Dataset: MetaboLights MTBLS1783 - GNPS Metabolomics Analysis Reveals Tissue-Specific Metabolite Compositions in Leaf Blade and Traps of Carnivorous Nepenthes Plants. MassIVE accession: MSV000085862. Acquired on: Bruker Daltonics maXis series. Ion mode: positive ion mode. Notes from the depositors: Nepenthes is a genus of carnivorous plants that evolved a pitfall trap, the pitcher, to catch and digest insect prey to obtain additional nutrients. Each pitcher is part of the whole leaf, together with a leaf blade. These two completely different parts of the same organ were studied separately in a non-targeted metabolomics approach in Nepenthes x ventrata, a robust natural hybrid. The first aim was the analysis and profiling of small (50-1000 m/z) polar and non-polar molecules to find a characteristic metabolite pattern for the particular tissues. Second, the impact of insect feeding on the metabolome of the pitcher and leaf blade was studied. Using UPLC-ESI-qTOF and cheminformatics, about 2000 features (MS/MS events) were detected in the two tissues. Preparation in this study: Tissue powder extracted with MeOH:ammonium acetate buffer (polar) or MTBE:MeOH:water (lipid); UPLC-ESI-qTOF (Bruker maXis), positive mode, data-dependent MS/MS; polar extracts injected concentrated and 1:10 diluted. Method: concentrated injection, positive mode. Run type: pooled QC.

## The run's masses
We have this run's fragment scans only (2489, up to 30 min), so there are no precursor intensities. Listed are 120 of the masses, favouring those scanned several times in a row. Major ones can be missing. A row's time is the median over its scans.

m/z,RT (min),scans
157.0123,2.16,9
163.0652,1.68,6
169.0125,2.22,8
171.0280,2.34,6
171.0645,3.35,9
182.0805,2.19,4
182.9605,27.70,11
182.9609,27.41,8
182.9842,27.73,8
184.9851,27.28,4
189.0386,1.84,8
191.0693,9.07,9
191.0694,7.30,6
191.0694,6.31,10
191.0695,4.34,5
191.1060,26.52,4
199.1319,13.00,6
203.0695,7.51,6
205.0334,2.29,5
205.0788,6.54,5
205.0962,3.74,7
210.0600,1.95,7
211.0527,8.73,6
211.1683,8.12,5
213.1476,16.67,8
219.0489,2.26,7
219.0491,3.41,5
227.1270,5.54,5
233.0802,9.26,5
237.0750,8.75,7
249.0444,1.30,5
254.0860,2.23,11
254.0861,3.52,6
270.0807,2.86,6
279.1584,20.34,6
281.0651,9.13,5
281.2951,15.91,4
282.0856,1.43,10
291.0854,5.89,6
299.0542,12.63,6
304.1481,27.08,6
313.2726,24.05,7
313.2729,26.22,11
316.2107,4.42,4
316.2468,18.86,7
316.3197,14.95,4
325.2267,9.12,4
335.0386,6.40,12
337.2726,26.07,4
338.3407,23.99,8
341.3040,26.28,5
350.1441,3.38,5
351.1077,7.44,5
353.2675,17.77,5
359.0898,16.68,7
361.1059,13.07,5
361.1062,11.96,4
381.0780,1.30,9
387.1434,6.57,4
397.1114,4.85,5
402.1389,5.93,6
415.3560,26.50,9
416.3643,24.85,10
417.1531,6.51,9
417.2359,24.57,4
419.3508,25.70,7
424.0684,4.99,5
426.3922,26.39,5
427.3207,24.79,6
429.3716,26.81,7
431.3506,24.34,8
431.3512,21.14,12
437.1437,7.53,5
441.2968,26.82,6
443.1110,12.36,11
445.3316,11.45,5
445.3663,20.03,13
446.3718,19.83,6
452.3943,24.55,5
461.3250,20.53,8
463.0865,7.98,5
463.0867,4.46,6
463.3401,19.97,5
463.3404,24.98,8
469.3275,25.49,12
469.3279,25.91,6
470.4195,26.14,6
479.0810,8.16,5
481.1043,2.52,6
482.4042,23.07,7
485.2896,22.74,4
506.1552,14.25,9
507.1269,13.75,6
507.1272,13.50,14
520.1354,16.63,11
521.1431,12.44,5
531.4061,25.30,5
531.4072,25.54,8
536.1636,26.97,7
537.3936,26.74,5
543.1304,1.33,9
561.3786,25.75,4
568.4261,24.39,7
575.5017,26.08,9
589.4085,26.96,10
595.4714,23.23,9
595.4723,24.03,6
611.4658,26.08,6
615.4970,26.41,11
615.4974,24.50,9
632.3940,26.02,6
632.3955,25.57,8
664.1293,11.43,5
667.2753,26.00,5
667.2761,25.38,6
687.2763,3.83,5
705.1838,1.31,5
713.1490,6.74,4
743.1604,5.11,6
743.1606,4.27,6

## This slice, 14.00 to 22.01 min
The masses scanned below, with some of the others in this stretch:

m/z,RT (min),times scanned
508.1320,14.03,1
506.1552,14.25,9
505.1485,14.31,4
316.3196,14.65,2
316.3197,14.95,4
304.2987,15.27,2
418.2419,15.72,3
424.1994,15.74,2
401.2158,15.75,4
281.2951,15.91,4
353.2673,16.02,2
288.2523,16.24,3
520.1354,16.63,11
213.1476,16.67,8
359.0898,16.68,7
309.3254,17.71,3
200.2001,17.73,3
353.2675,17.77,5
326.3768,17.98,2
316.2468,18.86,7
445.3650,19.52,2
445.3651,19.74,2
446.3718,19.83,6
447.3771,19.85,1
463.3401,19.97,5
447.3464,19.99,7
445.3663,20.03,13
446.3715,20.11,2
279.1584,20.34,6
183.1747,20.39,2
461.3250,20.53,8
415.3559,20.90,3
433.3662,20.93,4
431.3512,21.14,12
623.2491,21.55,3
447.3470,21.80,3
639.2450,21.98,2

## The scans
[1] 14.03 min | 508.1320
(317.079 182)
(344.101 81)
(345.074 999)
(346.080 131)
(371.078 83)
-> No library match. Formula: undetermined.

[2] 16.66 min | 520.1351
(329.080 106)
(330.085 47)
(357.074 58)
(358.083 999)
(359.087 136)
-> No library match. Formula candidates: C24H27NO10P+, score 0.18. Neutral losses: C6H10O5 to 358.083.

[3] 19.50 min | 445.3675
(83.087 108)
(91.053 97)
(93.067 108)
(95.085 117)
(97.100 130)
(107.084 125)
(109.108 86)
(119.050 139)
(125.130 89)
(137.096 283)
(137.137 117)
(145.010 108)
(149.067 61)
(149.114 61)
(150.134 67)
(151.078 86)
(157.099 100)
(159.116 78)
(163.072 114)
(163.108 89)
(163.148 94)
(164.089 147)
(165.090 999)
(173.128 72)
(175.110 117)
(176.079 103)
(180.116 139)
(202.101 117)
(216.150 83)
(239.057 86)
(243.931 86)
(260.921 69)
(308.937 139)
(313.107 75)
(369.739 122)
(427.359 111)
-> Ion formula probably C29H49O3+.

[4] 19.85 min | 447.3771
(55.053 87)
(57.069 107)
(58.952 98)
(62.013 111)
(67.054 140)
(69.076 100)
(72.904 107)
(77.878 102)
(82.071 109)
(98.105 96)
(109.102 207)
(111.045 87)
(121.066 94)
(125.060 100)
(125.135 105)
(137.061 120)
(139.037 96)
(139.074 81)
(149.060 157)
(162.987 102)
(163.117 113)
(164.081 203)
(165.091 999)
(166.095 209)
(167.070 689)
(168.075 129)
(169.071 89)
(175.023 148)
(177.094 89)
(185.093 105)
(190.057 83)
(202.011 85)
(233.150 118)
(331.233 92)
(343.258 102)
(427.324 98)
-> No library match. Formula candidates: C24H51N2O5+, score 0.11. By mass alone: 67.054 C5H7+.

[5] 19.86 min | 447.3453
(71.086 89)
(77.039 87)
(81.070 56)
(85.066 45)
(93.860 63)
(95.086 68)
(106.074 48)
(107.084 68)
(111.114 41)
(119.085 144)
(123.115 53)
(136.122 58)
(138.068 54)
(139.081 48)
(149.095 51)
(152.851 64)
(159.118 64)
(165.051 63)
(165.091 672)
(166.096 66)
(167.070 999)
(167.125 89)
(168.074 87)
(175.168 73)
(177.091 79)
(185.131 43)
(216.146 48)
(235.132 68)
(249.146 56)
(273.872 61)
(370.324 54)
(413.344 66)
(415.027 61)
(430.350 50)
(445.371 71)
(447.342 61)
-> The ion is C28H47O4+. Estimated probability 0.92.
Peak formulas, by exact mass: 71.086 C5H11+; 77.039 C6H5+; 81.070 C6H9+; 95.086 C7H11+; 119.085 C9H11+; 149.095 C10H13O+; 165.091 C10H13O2+; 167.070 C9H11O3+; 177.091 C11H13O2+; 235.132 C14H19O3+; 447.342 C28H47O4+ (precursor)

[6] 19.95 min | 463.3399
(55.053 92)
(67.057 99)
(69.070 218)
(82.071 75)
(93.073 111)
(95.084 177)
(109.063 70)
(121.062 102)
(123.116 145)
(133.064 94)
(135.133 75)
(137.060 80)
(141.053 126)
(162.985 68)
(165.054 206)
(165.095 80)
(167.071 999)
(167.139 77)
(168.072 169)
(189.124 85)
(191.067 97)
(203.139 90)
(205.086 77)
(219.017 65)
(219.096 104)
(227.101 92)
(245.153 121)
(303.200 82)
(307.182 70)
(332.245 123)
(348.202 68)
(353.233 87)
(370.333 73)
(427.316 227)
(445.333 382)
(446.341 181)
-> The ion is C28H47O5+. Estimated probability 0.98.
Peak formulas, by exact mass: 55.053 C4H7+; 69.070 C5H9+; 123.116 C9H15+; 133.064 C9H9O+; 137.060 C8H9O2+; 165.054 C9H9O3+; 167.071 C9H11O3+; 205.086 C12H13O3+; 245.153 C16H21O2+; 353.233 C20H33O5+; 446.341 C28H46O4+•

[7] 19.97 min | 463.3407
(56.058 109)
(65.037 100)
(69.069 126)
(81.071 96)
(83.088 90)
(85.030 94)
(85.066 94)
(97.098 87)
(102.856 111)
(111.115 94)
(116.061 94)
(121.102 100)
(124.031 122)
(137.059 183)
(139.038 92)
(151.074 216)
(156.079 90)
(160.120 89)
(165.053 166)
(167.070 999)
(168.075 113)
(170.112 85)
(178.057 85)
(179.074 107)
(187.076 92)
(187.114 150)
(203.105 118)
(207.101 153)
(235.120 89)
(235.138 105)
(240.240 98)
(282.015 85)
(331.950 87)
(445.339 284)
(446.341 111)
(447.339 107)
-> The ion is C28H47O5+. Estimated probability 0.95.
Peak formulas, by exact mass: 81.071 C6H9+; 121.102 C9H13+; 137.059 C8H9O2+; 139.038 C7H7O3+; 151.074 C9H11O2+; 167.070 C9H11O3+; 187.076 C12H11O2+; 207.101 C12H15O3+

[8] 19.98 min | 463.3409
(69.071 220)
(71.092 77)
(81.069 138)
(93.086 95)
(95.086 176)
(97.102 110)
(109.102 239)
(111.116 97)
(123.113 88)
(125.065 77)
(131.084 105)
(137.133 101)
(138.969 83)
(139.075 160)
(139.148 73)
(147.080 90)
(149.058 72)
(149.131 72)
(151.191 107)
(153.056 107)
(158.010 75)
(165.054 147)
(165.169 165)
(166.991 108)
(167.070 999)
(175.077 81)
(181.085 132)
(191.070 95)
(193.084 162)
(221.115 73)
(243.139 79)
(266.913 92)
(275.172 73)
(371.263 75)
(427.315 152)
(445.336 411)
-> The ion is C28H47O5+. Estimated probability 0.93.
Peak formulas, by exact mass: 69.071 C5H9+; 81.069 C6H9+; 95.086 C7H11+; 109.102 C8H13+; 137.133 C10H17+; 139.075 C8H11O2+; 139.148 C10H19+; 147.080 C10H11O+; 165.054 C9H9O3+; 167.070 C9H11O3+; 191.070 C11H11O3+

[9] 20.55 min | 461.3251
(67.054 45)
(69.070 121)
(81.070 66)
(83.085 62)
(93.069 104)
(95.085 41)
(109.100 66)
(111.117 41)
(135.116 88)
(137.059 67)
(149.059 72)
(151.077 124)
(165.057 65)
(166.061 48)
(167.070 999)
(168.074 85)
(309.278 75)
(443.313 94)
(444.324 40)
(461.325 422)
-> The ion is C28H45O5+. Estimated probability 0.97.
Peak formulas, by exact mass: 67.054 C5H7+; 69.070 C5H9+; 81.070 C6H9+; 83.085 C6H11+; 95.085 C7H11+; 111.117 C8H15+; 135.116 C10H15+; 137.059 C8H9O2+; 149.059 C9H9O2+; 167.070 C9H11O3+; 309.278 C20H37O2+; 461.325 C28H45O5+ (precursor)

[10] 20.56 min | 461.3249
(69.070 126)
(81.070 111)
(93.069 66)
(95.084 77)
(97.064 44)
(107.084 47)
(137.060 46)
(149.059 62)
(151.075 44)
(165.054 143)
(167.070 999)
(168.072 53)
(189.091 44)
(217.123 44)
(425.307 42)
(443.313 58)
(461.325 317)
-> The ion is C28H45O5+. Estimated probability 0.97.
Peak formulas, by exact mass: 69.070 C5H9+; 81.070 C6H9+; 93.069 C7H9+; 97.064 C6H9O+; 137.060 C8H9O2+; 149.059 C9H9O2+; 151.075 C9H11O2+; 165.054 C9H9O3+; 167.070 C9H11O3+; 189.091 C12H13O2+; 217.123 C14H17O2+; 443.313 C28H43O4+ (loss of H2O); 461.325 C28H45O5+ (precursor)

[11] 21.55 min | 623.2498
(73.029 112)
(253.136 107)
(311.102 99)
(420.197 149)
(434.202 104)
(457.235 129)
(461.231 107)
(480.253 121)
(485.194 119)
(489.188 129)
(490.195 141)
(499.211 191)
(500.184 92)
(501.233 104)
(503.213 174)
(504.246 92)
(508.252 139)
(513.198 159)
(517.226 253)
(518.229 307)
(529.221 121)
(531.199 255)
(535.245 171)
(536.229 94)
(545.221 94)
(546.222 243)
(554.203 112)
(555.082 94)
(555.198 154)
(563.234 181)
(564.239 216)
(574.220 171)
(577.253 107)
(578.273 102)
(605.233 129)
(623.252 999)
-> Ion formula probably C35H35N4O7+. A better scan would help confirm this. Estimated probability 0.81.
Peak formulas, by exact mass: 73.029 C3H5O2+; 311.102 C17H15N2O4+; 420.197 C29H26NO2+; 480.253 C32H34NO3+; 490.195 C27H28N3O6+; 500.184 C33H26NO4+; 517.226 C34H31NO4+•; 518.229 C29H32N3O6+; 531.199 C29H29N3O7+•; 536.229 C33H32N2O5+•; 546.222 C30H32N3O7+ (loss of C5H3N); 554.203 C32H30N2O7+•; 555.198 C31H29N3O7+•; 574.220 C34H30N4O5+•; 623.252 C35H35N4O7+ (precursor)

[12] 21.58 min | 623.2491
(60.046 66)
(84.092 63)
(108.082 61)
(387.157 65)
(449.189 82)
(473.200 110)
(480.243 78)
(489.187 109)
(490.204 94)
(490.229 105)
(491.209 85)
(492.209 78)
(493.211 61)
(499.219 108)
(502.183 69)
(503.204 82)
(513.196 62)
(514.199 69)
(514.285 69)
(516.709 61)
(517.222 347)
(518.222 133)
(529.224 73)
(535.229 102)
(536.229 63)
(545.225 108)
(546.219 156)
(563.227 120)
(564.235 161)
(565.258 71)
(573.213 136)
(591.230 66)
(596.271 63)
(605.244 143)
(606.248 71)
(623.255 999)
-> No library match. Formula: undetermined. Neutral losses: C5H8O4 to 491.209.

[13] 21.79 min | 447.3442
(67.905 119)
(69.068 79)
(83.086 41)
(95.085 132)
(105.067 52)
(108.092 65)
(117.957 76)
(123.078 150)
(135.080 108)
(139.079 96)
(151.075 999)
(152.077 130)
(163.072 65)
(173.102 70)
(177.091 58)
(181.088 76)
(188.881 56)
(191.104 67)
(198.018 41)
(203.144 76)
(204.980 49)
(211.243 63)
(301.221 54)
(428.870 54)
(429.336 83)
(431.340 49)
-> Likely formula C28H46O4 ([M+H]+, ion C28H47O4+). Estimated probability 0.75. Class: Prenol lipids.
Peak formulas, by exact mass: 83.086 C6H11+; 95.085 C7H11+; 135.080 C9H11O+; 151.075 C9H11O2+; 177.091 C11H13O2+; 429.336 C28H45O3+ (loss of H2O)
Chance of each structure for C28H46O4 [M+H]+: 13'-Carboxy-gamma-tocopherol, Cc1c(O)cc2c(c1C)OC(C)(CCCC(C)CCCC(C)CCCC(C)C(=O)O)CC2, p=0.12; COc1cc(C)c2c(c1)CCC(C)(CCCC(C)CCCC(C)CCCC(C)C(=O)O)O2, p=0.04; other, p=0.84

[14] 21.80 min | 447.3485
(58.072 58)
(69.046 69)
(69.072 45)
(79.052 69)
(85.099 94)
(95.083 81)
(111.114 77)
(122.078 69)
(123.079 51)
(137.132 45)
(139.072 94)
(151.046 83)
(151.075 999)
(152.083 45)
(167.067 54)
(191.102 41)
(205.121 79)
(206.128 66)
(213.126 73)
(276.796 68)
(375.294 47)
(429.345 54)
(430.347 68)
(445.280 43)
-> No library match. Formula candidates: C25H51O4S+, score 0.08.

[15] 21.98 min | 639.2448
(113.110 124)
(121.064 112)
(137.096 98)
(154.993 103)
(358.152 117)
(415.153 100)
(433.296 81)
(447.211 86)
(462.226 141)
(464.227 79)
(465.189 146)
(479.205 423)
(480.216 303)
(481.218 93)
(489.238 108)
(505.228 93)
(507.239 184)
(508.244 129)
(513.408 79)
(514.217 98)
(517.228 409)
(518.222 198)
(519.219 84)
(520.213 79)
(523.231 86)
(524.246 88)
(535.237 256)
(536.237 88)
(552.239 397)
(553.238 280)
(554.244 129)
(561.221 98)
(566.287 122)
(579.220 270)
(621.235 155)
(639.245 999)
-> Ion formula probably C35H35N4O8+. A better scan would help confirm this.

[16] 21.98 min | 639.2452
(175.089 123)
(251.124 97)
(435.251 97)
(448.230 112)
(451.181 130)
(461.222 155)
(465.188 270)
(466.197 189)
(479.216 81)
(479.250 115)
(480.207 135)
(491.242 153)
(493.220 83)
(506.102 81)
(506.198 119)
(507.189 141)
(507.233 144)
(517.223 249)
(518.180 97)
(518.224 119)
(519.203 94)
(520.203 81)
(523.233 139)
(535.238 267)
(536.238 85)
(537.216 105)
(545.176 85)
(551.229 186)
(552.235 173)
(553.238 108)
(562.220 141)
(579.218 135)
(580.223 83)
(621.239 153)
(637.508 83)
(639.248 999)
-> C35H38F3N2O4S+ fits the precursor's mass; [M+H]+ of C35H37F3N2O4S. Structure not assigned.
Peak formulas, by exact mass: 175.089 C7H15N2OS+; 518.180 C30H29FNO4S+; 519.203 C34H26F3N2+; 520.203 C32H31F3OS+•; 545.176 C33H28F3O2S+; 551.229 C35H30F3N2O+; 579.218 C34H34F3O3S+ (loss of CH4N2O); 580.223 C34H35F3O3S+•; 621.239 C35H36F3N2O3S+ (loss of H2O); 639.248 C35H38F3N2O4S+ (precursor)

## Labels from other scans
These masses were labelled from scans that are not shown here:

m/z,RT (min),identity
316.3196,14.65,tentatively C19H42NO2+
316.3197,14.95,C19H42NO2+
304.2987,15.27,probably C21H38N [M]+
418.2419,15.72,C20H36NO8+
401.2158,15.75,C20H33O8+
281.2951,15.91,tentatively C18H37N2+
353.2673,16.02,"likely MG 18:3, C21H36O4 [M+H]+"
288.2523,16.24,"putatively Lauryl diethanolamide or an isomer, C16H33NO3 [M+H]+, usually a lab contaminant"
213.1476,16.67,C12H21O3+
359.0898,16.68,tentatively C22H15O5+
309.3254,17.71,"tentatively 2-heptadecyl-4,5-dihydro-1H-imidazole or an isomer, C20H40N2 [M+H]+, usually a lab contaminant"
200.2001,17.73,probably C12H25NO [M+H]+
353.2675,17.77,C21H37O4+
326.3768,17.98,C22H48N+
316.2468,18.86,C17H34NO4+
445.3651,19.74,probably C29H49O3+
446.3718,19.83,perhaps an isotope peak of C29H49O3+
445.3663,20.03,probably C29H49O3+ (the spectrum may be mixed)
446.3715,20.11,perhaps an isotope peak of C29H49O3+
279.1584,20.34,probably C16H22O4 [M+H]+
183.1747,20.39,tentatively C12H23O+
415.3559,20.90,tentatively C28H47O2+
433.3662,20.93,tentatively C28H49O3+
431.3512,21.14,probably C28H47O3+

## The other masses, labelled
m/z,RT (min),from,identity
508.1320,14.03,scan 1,no label
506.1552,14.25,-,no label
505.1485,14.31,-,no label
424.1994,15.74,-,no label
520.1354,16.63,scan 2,no label
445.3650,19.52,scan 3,tentatively C29H49O3+
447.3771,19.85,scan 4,no label
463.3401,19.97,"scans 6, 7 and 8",C28H47O5+
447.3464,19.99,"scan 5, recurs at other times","C28H47O4+ (perhaps background, or a peak's tail)"
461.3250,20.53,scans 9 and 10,C28H45O5+
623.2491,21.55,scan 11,tentatively C35H35N4O7+
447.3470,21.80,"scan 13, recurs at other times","probably C28H46O4 [M+H]+ (perhaps background, or a peak's tail)"
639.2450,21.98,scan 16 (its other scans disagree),probably C35H37F3N2O4S [M+H]+